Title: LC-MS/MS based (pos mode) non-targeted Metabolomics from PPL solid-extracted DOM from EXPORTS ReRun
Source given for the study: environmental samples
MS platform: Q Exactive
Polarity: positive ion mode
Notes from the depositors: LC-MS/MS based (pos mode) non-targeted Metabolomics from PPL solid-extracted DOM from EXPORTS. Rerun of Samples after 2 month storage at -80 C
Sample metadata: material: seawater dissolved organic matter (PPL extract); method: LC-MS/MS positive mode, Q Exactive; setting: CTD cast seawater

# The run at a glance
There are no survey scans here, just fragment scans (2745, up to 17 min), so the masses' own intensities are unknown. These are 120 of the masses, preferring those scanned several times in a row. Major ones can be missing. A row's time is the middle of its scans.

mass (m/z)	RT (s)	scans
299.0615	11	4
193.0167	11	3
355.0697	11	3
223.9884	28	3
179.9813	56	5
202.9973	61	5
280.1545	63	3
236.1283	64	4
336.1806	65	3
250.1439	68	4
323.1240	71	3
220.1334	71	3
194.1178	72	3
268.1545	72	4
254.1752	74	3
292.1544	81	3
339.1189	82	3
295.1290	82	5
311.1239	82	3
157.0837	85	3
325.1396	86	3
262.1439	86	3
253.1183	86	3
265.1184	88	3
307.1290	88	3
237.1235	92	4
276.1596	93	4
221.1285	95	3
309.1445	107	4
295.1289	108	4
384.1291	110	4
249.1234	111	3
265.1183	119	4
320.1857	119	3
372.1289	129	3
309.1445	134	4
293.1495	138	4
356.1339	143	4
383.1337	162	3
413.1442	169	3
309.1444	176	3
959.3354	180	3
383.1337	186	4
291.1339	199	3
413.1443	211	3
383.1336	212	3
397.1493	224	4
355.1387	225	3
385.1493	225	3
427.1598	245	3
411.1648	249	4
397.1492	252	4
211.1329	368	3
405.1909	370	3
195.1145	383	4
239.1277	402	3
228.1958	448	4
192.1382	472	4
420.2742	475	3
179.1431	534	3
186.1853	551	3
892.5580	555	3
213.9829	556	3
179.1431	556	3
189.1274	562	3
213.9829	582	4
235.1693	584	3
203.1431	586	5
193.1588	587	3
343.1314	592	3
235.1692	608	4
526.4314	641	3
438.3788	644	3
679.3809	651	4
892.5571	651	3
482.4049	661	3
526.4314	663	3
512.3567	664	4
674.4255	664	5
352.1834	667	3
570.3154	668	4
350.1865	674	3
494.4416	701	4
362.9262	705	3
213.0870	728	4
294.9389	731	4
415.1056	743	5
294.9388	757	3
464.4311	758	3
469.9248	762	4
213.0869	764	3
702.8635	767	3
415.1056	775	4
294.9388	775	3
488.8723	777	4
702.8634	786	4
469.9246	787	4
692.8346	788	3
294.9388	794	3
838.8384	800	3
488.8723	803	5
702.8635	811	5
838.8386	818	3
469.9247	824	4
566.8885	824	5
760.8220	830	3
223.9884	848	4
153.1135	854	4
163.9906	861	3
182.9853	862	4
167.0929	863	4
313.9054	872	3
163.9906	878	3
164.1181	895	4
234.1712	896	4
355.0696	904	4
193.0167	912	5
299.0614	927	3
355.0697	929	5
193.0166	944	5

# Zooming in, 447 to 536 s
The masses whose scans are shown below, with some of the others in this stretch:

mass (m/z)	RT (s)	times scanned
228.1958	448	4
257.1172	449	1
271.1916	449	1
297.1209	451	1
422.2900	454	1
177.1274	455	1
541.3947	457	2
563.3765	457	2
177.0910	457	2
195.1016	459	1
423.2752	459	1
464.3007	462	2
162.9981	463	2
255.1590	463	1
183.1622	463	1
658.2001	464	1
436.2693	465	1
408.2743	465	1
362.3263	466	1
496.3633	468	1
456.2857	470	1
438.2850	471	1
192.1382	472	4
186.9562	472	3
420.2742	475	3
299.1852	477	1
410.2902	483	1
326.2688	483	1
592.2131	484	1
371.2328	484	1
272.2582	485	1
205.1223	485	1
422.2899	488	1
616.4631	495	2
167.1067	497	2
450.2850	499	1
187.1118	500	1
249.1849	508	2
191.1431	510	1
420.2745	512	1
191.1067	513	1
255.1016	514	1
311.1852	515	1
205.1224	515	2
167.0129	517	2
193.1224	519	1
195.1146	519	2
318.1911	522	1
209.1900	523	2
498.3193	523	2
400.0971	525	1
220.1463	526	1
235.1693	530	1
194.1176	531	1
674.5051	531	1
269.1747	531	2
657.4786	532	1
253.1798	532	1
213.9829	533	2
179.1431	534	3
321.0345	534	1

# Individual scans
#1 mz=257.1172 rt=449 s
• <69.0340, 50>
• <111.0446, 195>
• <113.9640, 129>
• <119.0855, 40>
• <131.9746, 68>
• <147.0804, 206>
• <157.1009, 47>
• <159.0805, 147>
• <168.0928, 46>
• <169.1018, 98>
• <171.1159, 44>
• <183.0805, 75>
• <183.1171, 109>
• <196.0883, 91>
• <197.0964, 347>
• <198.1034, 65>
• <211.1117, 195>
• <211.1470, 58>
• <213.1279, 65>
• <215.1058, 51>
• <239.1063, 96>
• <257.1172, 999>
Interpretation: The ion is C16H17O3+. Estimated probability 0.99.
Peak formulas, by exact mass: 257.1172 precursor; 213.1279 C15H17O+ loss of CO2; 211.1117 C15H15O+ loss of CH2O2; 197.0964 C14H13O+ loss of C2H4O2; 196.0883 C14H12O+•; 183.1171 C14H15+ loss of C2H2O3; 183.0805 C13H11O+ loss of C3H6O2; 169.1018 C13H13+ loss of C3H4O3; 159.0805 C11H11O+ loss of C5H6O2; 157.1009 C12H13+; 147.0804 C10H11O+; 119.0855 C9H11+; 111.0446 C6H7O2+; 69.0340 C4H5O+

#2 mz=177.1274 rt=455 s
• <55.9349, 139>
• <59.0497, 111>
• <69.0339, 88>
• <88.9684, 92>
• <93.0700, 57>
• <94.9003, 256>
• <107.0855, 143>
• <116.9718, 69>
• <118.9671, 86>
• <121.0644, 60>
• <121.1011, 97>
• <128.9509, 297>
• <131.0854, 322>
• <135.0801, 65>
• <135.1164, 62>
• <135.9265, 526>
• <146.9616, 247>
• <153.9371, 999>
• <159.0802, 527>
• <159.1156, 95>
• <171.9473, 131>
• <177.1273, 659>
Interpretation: Ion C12H17O+, likely [M+H]+ of C12H16O; structure open. Some main peaks are unassigned, so the spectrum may be mixed.

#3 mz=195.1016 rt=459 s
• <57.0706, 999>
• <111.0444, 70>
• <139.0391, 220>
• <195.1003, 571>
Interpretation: Mass differences fit C4H8 to 139.0391. By mass alone: 139.0391 C7H7O3+, 111.0444 C6H7O2+.

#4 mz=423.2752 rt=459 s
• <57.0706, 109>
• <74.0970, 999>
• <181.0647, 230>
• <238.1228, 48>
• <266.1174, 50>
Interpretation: Formula candidates: C25H35N4O2+ 0.65. The first would be C25H34N4O2 as [M+H]+. Assuming C25H35N4O2+: peaks explained: 266.1174 C17H16NO2+, 238.1228 C16H16NO+, 181.0647 C13H9O+, 74.0970 C4H12N+, 57.0706 C4H9+.

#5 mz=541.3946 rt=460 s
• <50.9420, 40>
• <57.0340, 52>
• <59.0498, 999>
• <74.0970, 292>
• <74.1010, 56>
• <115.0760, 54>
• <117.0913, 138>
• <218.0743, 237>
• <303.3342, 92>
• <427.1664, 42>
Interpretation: [M+H]+ of C27H56O10, probably PPG (9), CC(O)COC(C)COC(C)COC(C)COC(C)COC(C)COC(C)COC(C)COC(C)CO. This scan alone may not settle the call. Estimated probability 0.87.
Peak formulas, by exact mass: 117.0913 C6H13O2+; 115.0760 C6H11O2+; 59.0498 C3H7O+; 57.0340 C3H5O+
Ranked candidates for C27H56O10 [M+H]+: PPG (9), CC(O)COC(C)COC(C)COC(C)COC(C)COC(C)COC(C)COC(C)COC(C)CO, p=0.87; not listed, p=0.13

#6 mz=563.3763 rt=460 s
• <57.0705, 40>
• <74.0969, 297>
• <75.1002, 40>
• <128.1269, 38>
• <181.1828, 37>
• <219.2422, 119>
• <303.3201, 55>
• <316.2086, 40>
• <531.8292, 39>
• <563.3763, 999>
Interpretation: Comes out with scan 5, and the two masses fit one molecule, C27H56O10, as [M+H]+ there and [M+Na]+ here. That would make the ion C27H56NaO10+.

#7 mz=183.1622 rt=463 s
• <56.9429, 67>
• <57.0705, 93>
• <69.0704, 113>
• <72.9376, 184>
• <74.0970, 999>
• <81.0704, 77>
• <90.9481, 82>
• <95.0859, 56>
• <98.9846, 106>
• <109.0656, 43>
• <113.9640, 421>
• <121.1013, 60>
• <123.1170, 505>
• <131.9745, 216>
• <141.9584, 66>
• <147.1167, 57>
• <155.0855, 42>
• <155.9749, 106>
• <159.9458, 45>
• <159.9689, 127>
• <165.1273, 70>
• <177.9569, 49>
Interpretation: By mass alone: 123.1170 C9H15+, 74.0970 C4H12N+.

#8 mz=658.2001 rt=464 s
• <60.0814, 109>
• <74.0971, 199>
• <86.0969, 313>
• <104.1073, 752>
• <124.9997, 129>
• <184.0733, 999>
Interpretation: By mass alone: 104.1073 C5H14NO+, 86.0969 C5H12N+, 60.0814 C3H10N+. Commonly read as 104.1073 (choline), though other structures fit.

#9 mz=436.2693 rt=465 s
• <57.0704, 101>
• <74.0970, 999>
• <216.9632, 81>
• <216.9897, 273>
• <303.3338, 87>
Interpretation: Ion formula probably C24H38NO6+. This scan alone may not settle the call. Estimated probability 0.80.
Peak formulas, by exact mass: 74.0970 C4H12N+; 57.0704 C4H9+

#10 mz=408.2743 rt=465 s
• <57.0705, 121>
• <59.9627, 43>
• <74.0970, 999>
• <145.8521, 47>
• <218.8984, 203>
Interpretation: Ion formula probably C23H38NO5+. Estimated probability 0.64.
Peak formulas, by exact mass: 74.0970 C4H12N+; 57.0705 C4H9+
Ranked candidates for C23H34O5 [M+NH4]+: Mevastatin, CCC(C)C(=O)OC1CCC=C2C=CC(C)C(CCC3CC(O)CC(=O)O3)C21, p=0.14; not listed, p=0.86

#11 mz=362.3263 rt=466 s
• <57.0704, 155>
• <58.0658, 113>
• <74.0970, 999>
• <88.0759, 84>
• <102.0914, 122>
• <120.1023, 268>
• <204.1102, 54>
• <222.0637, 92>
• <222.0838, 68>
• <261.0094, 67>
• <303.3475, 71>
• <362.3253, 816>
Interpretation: Formula candidates: C20H44NO4+ 0.83. By mass alone: 120.1023 C5H14NO2+, 102.0914 C5H12NO+, 88.0759 C4H10NO+, 74.0970 C4H12N+, 57.0704 C4H9+.

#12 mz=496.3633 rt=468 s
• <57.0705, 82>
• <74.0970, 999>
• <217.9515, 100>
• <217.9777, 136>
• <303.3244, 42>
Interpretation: By mass alone: 74.0970 C4H12N+, 57.0705 C4H9+.

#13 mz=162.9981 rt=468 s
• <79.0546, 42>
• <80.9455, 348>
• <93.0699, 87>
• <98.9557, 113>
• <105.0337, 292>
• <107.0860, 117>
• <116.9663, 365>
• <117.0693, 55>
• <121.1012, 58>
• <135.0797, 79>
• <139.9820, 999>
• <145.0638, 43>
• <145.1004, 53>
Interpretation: Likely inorganic or metal-containing ion. This scan alone may not settle the call. Estimated probability 0.78.

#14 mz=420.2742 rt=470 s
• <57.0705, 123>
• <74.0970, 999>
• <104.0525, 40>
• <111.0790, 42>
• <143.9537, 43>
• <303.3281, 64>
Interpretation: Ion formula probably C24H38NO5+. This ion alone may not settle the call. Estimated probability 0.64.
Peak formulas, by exact mass: 74.0970 C4H12N+; 57.0705 C4H9+

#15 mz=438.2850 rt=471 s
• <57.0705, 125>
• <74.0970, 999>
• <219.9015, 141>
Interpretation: Ion formula probably C24H40NO6+. This scan alone may not settle the call. Estimated probability 0.70.
Peak formulas, by exact mass: 74.0970 C4H12N+; 57.0705 C4H9+

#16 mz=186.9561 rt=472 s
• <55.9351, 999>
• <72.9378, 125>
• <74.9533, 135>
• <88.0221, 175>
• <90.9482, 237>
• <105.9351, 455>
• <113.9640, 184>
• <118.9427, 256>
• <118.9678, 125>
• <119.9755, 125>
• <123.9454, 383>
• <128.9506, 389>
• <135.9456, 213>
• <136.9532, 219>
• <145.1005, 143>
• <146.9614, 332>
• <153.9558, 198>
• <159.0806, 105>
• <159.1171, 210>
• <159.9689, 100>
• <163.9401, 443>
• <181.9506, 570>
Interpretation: Likely inorganic or metal-containing ion. Estimated probability 0.80.

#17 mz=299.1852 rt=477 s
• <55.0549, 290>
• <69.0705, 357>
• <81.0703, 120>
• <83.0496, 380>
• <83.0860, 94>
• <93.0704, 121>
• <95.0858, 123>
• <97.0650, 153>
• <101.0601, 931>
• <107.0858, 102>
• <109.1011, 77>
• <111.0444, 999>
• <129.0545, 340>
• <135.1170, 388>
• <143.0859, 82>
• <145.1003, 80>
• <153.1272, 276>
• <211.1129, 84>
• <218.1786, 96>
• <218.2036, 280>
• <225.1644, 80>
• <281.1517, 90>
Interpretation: The ion is C16H27O5+. Estimated probability 1.00.
Peak formulas, by exact mass: 211.1129 C15H15O+; 153.1272 C10H17O+; 143.0859 C11H11+; 135.1170 C10H15+; 129.0545 C6H9O3+; 111.0444 C6H7O2+; 109.1011 C8H13+; 107.0858 C8H11+; 101.0601 C5H9O2+; 97.0650 C6H9O+; 95.0858 C7H11+; 93.0704 C7H9+; 83.0860 C6H11+; 83.0496 C5H7O+; 81.0703 C6H9+; 69.0705 C5H9+; 55.0549 C4H7+

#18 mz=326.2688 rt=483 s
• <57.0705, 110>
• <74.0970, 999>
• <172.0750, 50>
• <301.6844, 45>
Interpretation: The ion is C19H36NO3+. Estimated probability 0.91.
Peak formulas, by exact mass: 74.0970 C4H12N+; 57.0705 C4H9+

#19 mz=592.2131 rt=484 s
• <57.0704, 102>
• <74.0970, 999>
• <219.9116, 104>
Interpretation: By mass alone: 74.0970 C4H12N+, 57.0704 C4H9+.

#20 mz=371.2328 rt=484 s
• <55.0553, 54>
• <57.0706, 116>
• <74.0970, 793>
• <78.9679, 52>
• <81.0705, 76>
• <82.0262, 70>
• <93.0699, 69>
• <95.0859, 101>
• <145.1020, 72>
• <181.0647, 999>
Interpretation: Ion formula probably C22H31N2O3+. Estimated probability 0.76.
Peak formulas, by exact mass: 181.0647 C13H9O+; 145.1020 C11H13+; 95.0859 C7H11+; 93.0699 C7H9+; 81.0705 C6H9+; 74.0970 C4H12N+; 57.0706 C4H9+; 55.0553 C4H7+

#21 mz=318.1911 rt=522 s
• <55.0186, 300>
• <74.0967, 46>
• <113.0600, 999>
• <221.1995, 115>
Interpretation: Ion formula probably C15H28NO6+. Estimated probability 0.86.
Peak formulas, by exact mass: 113.0600 C6H9O2+; 74.0967 C4H12N+; 55.0186 C3H3O+

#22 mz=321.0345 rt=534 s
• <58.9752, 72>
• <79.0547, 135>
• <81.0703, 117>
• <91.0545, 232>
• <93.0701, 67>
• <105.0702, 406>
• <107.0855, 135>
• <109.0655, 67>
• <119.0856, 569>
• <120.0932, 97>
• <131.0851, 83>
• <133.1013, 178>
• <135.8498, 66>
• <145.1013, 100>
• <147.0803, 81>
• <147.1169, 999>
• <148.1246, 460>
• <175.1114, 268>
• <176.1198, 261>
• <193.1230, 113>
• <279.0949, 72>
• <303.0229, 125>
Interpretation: By mass alone: 119.0856 C9H11+, 109.0655 C7H9O+, 107.0855 C8H11+, 105.0702 C8H9+, 93.0701 C7H9+, 91.0545 C7H7+, 81.0703 C6H9+, 79.0547 C6H7+. Commonly read as 91.0545 (benzyl or tropylium), though other structures fit.

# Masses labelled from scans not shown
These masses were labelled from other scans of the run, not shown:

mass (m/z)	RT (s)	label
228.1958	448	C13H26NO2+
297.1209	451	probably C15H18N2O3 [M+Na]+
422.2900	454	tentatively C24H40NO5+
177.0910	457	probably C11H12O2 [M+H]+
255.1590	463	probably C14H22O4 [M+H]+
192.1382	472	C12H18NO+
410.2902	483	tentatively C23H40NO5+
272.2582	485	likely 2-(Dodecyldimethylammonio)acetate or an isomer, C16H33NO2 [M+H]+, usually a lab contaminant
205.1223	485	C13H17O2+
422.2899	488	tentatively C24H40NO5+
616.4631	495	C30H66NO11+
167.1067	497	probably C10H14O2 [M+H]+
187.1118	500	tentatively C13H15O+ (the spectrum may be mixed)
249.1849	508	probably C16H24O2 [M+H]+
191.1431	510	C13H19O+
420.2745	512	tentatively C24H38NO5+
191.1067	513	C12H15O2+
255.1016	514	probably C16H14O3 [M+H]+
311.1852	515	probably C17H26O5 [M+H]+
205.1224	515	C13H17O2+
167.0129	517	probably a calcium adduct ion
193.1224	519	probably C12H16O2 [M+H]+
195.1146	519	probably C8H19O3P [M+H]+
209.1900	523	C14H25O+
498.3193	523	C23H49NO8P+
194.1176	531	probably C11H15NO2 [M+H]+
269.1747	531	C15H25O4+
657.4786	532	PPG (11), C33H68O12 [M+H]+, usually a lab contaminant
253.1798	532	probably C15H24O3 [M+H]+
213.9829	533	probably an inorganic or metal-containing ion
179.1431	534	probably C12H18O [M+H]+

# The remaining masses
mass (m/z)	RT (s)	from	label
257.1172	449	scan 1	C16H17O3+
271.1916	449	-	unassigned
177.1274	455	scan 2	probably C12H16O [M+H]+ (the spectrum may be mixed)
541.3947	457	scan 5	likely PPG (9), C27H56O10 [M+H]+, usually a lab contaminant
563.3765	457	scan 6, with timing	probably [M+Na]+ of the molecule that gives 541.3947 (likely PPG (9)), usually a lab contaminant
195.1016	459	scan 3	unassigned
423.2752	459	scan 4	unassigned
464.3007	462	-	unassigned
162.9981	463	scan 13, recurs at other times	probably an inorganic or metal-containing ion (perhaps background, or a peak's tail)
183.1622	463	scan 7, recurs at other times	unassigned (perhaps background, or a peak's tail)
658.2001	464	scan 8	unassigned
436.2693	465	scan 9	tentatively C24H38NO6+
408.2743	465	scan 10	tentatively C23H38NO5+
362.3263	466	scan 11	unassigned
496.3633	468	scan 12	unassigned
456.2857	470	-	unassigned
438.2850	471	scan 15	tentatively C24H40NO6+
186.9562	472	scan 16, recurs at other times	probably an inorganic or metal-containing ion (perhaps background, or a peak's tail)
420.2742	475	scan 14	tentatively C24H38NO5+
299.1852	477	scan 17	C16H27O5+
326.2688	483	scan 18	C19H36NO3+
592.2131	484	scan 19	unassigned
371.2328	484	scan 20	tentatively C22H31N2O3+
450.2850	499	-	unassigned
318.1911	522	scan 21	tentatively C15H28NO6+
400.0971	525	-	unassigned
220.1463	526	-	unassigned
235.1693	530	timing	probably [M+H-H2O]+ of the molecule that gives 253.1798 (C15H24O3)
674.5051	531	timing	probably [M+NH4]+ of the molecule that gives 657.4786 (PPG (11)), usually a lab contaminant
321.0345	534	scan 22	unassigned

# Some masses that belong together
- At 457 s, 2 masses probably come from one molecule, likely PPG (9) (C27H56O10), usually a lab contaminant: 541.3947 [M+H]+ and 563.3765 [M+Na]+.
- At 532 s, 2 masses probably come from one molecule, PPG (11) (C33H68O12), usually a lab contaminant: 657.4786 [M+H]+ and 674.5051 [M+NH4]+.
- At 532 s, 2 masses probably come from one molecule, C15H24O3: 253.1798 [M+H]+ and 235.1693 [M+H-H2O]+.